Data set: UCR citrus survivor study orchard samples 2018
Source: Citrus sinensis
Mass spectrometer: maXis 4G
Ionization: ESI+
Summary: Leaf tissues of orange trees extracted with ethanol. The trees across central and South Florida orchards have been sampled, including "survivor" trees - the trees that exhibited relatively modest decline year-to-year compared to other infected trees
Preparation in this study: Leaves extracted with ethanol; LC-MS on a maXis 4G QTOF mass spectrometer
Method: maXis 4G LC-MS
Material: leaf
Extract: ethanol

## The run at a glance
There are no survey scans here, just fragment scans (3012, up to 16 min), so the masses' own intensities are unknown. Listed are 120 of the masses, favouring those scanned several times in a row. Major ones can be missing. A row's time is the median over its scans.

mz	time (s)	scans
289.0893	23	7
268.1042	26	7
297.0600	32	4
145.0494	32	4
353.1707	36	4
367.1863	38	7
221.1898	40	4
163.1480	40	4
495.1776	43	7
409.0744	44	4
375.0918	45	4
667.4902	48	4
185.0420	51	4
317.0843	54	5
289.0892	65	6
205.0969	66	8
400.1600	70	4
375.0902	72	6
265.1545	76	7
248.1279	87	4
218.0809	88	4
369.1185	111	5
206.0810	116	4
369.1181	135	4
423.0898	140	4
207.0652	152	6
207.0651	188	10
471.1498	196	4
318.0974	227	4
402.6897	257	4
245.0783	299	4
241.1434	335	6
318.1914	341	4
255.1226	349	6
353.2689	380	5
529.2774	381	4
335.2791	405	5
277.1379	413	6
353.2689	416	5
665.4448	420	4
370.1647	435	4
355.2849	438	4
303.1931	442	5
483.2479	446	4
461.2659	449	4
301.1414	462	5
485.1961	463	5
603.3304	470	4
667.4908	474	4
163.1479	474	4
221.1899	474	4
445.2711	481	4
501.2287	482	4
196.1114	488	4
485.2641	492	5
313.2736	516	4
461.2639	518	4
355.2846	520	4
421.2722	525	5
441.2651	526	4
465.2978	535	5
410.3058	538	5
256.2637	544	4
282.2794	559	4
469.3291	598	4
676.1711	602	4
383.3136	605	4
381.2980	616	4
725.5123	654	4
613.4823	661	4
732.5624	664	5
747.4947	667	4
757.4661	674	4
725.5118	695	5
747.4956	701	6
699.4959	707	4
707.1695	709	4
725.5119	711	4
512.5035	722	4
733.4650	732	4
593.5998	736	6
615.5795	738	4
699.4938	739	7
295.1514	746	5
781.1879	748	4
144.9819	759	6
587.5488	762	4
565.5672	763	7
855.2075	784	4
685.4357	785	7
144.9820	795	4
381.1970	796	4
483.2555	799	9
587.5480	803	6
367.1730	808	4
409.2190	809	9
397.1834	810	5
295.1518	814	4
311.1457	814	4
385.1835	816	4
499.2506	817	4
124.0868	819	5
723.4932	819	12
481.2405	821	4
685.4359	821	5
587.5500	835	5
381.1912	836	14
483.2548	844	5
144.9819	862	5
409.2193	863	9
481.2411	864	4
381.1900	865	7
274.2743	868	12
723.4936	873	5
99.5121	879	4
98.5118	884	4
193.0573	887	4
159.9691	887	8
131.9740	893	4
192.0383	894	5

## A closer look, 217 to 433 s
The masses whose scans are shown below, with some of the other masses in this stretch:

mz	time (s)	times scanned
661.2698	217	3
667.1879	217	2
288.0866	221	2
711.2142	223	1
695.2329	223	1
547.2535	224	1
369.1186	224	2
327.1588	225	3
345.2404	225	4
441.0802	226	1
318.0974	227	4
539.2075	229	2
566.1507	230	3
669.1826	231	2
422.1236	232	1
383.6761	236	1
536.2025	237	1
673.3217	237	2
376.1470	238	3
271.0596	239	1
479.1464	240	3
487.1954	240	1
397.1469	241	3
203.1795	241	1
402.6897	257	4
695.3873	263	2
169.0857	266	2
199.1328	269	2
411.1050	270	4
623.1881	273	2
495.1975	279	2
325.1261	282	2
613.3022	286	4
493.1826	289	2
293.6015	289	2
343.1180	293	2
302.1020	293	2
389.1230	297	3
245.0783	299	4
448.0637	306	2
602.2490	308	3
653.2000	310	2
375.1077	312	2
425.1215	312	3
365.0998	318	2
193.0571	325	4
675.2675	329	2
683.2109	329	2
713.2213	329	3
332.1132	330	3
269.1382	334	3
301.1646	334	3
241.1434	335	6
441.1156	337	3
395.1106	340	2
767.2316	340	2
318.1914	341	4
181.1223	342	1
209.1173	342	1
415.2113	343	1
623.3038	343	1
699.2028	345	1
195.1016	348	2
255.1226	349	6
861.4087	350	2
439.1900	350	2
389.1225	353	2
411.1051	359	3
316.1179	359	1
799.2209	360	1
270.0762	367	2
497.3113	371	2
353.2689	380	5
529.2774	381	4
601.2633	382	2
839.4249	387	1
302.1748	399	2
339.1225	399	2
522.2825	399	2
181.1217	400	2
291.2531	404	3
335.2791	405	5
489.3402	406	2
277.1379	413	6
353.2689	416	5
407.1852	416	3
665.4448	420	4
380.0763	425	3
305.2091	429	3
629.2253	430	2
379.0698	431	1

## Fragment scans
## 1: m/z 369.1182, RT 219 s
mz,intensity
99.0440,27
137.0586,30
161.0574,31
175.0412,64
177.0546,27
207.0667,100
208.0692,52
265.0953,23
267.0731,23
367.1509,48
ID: The ion is C17H21O9+. This scan alone may not settle the call.

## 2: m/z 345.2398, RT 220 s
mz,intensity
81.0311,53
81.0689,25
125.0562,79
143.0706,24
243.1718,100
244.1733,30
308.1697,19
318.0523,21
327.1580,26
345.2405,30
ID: Ion formula probably C20H34NaO3+.

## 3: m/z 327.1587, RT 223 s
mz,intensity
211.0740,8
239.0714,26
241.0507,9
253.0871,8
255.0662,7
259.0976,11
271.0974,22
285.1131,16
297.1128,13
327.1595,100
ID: The ion is C20H23O4+. This scan alone may not settle the call.

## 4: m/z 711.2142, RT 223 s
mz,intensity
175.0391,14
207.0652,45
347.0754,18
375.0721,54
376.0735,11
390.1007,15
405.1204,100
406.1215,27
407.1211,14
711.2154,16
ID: Ion formula probably C32H39O18+. This scan alone may not settle the call.

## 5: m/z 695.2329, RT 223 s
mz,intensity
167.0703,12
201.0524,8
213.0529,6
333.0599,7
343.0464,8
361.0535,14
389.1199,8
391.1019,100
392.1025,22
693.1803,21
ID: Small ions: 167.0703 C9H11O3+.

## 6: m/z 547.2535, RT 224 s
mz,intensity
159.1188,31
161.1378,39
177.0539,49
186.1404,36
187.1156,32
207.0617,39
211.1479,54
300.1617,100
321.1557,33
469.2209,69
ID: The ion is C29H39O10+. This scan alone may not settle the call.

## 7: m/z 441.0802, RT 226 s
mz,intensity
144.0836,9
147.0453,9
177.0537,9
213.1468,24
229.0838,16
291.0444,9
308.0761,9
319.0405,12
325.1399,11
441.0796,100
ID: Ion formula probably C20H18NaO10+. This scan alone may not settle the call.

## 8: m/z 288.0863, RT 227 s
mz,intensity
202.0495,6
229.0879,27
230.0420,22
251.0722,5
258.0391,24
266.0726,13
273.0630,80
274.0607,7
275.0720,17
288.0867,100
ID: Ion formula probably C15H14NO5+. Estimated probability 0.63. Class: Quinolines and derivatives.
Peaks:
  288.0867: C15H14NO5+ precursor
  273.0630: C14H11NO5+•
  258.0391: C13H8NO5+ (C2H6 lost)
  202.0495: C11H8NO3+ (C4H6O2 lost)
Chance of each structure for C15H13NO5 [M+H]+:
  18% Citrusinine II, COc1c(O)cc(O)c2c(=O)c3cccc(O)c3n(C)c12
  9% Grandisine III, COc1c(O)ccc2c(=O)c3c(O)cc(O)cc3n(C)c12
  73% not listed

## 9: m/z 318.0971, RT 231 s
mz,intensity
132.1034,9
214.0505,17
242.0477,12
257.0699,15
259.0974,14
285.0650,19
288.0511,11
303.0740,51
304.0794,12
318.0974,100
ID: The ion is C16H16NO6+. Possibly formed in the source.

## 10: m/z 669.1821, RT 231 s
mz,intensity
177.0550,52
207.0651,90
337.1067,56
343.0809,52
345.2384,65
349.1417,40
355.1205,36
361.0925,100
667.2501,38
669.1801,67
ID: Ion formula probably C33H33O15+. This scan alone may not settle the call. Estimated probability 0.74.
Peaks:
  669.1801: C33H33O15+ precursor
  361.0925: C18H17O8+
  349.1417: C22H21O4+
  343.0809: C18H15O7+
  337.1067: C20H17O5+
  207.0651: C11H11O4+
  177.0550: C10H9O3+

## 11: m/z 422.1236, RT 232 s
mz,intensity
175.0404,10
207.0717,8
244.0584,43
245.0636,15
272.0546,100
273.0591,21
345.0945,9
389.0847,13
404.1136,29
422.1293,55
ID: Losses from the precursor: H2O to 404.1136.

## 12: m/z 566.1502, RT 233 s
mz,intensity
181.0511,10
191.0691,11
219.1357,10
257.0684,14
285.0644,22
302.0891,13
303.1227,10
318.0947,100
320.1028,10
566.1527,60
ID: Ion formula probably C25H28NO14+. This scan alone may not settle the call. Estimated probability 0.82.
Peaks:
  566.1527: C25H28NO14+ precursor
  320.1028: C20H16O4+•
  318.0947: C13H18O9+•
  303.1227: C17H19O5+
  257.0684: C14H11NO4+•
  191.0691: C11H11O3+
  181.0511: C12H7NO+•

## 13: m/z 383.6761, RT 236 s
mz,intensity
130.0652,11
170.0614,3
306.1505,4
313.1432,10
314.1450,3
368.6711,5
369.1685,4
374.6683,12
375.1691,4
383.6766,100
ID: Small ions: 130.0652 C9H8N+.

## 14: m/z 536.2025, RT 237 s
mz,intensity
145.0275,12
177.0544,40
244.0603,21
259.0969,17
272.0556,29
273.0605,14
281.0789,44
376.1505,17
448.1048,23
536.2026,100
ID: Ion formula probably C28H30N3O8+. Estimated probability 0.56.
Peaks:
  536.2026: C28H30N3O8+ precursor
  376.1505: C18H22N3O6+
  281.0789: C15H11N3O3+•
  272.0556: C14H10NO5+
  259.0969: C15H15O4+
  244.0603: C13H10NO4+
  177.0544: C10H9O3+
  145.0275: C9H5O2+

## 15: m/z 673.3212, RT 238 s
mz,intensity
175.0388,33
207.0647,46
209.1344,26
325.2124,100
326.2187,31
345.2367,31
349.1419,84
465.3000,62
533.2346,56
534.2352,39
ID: No confident match or formula.

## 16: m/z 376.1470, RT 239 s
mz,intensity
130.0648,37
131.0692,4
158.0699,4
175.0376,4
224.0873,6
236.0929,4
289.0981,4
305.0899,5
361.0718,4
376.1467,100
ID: Small ions: 130.0648 C9H8N+.

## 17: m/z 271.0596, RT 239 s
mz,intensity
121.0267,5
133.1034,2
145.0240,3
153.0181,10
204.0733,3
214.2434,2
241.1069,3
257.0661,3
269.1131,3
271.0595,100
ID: Ion formula probably C15H11O5+.

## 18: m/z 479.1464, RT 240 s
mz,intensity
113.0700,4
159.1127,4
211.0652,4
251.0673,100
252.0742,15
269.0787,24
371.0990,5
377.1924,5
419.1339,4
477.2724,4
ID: The ion is C28H24NaO6+. This scan alone may not settle the call. Estimated probability 0.97.
Peaks:
  269.0787: C14H14NaO4+
  252.0742: C14H13NaO3+•
  251.0673: C14H12NaO3+

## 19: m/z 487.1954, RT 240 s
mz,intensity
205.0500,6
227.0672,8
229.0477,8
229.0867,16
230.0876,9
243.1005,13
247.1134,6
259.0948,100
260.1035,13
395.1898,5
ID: Ion formula probably C26H31O9+. This ion alone may not settle the call.

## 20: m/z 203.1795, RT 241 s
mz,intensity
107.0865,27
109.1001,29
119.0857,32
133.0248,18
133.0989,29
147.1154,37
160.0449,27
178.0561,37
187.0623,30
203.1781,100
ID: Ion formula probably C15H23+. Some main peaks are unassigned, so the spectrum may be mixed.

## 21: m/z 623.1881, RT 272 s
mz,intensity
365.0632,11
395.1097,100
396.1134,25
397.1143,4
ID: Ranked ion formulas (unconfirmed): C32H35N2O7S2+ 0.21.

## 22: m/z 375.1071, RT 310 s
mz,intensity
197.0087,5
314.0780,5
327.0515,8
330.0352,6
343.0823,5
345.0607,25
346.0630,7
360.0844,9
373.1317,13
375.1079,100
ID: Ion C19H19O8+, likely [M+H]+ of C19H18O8; structure open.

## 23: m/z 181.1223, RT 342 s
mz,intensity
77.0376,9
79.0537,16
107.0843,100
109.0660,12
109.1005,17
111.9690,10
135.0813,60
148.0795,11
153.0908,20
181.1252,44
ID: Ion C11H17O2+, likely [M+H]+ of C11H16O2; structure open. Estimated probability 0.74.
Peaks:
  153.0908: C9H13O2+ (C2H4 lost)
  109.1005: C8H13+ (C3H4O2 lost)
  107.0843: C8H11+ (C3H6O2 lost)
  79.0537: C6H7+
  77.0376: C6H5+

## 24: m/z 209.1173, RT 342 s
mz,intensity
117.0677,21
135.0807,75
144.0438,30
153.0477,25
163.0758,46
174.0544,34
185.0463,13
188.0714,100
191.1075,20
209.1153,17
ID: The ion is C12H17O3+. Some main peaks are unassigned, so the spectrum may be mixed.

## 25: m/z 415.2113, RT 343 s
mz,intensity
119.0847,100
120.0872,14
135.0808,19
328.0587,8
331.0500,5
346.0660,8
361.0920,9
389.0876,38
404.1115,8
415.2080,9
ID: Ion C24H31O6+, likely [M+H]+ of C24H30O6; structure open. Estimated probability 0.82.
Peaks:
  415.2080: C24H31O6+ precursor
  135.0808: C9H11O+
  119.0847: C9H11+

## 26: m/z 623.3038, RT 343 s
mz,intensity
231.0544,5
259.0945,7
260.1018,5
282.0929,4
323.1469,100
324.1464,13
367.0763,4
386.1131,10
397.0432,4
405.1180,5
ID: Ion formula probably C30H48NaO12+. Estimated probability 0.58.
Peaks:
  323.1469: C15H24NaO6+
  259.0945: C13H16NaO4+

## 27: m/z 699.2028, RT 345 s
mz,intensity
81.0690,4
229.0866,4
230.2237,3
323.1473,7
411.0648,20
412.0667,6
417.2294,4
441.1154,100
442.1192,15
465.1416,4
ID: Ranked ion formulas (unconfirmed): C33H35N2O15+ 0.12.

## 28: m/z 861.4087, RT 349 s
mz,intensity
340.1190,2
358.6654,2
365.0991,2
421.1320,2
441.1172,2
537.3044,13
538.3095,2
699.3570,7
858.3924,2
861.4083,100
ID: Ion formula probably C39H66NaO19+. Estimated probability 0.89.
Peaks:
  861.4083: C39H66NaO19+ precursor
  441.1172: C23H21O9+

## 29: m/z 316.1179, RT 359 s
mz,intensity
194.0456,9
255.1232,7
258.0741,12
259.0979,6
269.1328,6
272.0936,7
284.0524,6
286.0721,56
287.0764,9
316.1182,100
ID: Ion formula probably C17H18NO5+.

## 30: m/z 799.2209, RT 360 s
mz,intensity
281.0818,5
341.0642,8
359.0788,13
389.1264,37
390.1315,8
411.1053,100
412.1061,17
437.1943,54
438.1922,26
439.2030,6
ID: Ion formula probably C40H40NaO16+. Estimated probability 0.60.
Peaks:
  439.2030: C31H28NaO+
  359.0788: C9H20NaO13+
  341.0642: C18H13O7+

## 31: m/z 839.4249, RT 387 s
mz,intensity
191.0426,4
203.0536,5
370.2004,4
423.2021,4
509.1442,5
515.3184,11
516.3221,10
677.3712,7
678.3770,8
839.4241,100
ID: Losses from the precursor: C6H10O5 to 677.3712, C12H20O10 to 515.3184.

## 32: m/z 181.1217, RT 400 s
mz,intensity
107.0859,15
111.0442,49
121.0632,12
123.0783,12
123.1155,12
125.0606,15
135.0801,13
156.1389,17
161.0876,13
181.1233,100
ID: Ion formula probably C11H17O2+.

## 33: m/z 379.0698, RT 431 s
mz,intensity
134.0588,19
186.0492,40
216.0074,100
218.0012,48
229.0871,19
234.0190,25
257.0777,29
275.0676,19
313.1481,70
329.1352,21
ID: Unassigned.

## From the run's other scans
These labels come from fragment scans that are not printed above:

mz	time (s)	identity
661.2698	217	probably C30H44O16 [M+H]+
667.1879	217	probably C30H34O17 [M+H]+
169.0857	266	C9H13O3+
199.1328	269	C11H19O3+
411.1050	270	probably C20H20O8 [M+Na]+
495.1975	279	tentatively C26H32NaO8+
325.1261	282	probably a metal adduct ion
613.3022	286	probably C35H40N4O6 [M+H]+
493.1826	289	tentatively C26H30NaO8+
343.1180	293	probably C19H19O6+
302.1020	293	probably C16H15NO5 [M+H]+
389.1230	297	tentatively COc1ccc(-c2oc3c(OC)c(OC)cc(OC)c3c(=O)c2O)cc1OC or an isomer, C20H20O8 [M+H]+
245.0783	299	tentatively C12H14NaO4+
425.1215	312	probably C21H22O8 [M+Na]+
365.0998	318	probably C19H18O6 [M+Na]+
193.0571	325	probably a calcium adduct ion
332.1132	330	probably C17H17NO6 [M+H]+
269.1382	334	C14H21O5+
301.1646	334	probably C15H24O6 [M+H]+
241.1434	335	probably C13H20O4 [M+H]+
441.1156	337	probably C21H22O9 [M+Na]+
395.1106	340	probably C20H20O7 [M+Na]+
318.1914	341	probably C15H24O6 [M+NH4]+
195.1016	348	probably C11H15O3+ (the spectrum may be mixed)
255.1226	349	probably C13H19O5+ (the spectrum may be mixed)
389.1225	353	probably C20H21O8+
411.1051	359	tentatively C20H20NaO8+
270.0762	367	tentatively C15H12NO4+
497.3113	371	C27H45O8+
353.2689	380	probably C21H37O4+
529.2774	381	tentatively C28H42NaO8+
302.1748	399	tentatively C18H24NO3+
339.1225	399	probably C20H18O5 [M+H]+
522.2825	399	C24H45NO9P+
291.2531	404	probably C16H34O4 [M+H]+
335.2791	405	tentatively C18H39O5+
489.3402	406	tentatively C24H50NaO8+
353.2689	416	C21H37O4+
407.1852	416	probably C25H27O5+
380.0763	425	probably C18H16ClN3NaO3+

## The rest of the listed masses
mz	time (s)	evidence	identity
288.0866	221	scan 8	tentatively C15H14NO5+
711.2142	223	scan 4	tentatively C32H39O18+
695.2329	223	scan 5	unknown
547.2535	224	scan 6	probably C29H39O10+
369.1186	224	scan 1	probably C17H21O9+
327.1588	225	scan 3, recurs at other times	probably C20H23O4+ (perhaps background, or a peak's tail)
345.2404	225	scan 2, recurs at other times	tentatively C20H34NaO3+ (perhaps background, or a peak's tail)
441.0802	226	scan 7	tentatively C20H18NaO10+
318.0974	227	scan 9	probably C16H16NO6+
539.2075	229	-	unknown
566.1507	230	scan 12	tentatively C25H28NO14+
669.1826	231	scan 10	tentatively C33H33O15+
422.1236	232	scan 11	unknown
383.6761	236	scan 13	unknown
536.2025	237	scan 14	tentatively C28H30N3O8+
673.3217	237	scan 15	unknown
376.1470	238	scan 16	unknown
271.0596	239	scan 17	tentatively C15H11O5+
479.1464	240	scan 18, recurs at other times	probably C28H24NaO6+ (perhaps background, or a peak's tail)
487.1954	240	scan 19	tentatively C26H31O9+
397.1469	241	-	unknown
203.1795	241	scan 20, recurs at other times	tentatively C15H23+ (the spectrum may be mixed) (perhaps background, or a peak's tail)
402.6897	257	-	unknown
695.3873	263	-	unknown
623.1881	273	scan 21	unknown
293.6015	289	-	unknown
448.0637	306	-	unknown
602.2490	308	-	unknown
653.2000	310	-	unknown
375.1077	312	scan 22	probably C19H18O8 [M+H]+
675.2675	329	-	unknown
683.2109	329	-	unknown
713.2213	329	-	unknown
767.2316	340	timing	probably [2M+Na]+ of the molecule that gives 395.1106 (C20H20O7)
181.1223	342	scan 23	probably C11H16O2 [M+H]+
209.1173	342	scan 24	probably C12H17O3+ (the spectrum may be mixed)
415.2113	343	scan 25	probably C24H30O6 [M+H]+
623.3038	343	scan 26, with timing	probably [2M+Na]+ of the molecule that gives 318.1914 (C15H24O6)
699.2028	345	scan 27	unknown
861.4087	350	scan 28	tentatively C39H66NaO19+
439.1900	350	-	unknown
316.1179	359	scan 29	tentatively C17H18NO5+
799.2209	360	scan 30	tentatively C40H40NaO16+
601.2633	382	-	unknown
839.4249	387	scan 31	unknown
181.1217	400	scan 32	tentatively C11H17O2+
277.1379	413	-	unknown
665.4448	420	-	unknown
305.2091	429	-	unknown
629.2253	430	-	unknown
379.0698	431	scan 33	unknown

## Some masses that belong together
- At 340 s, 2 masses probably come from one molecule, C20H20O7: 395.1106 [M+Na]+ and 767.2316 [2M+Na]+.
- At 341 s, 2 masses probably come from one molecule, C15H24O6: 318.1914 [M+NH4]+ and 623.3038 [2M+Na]+.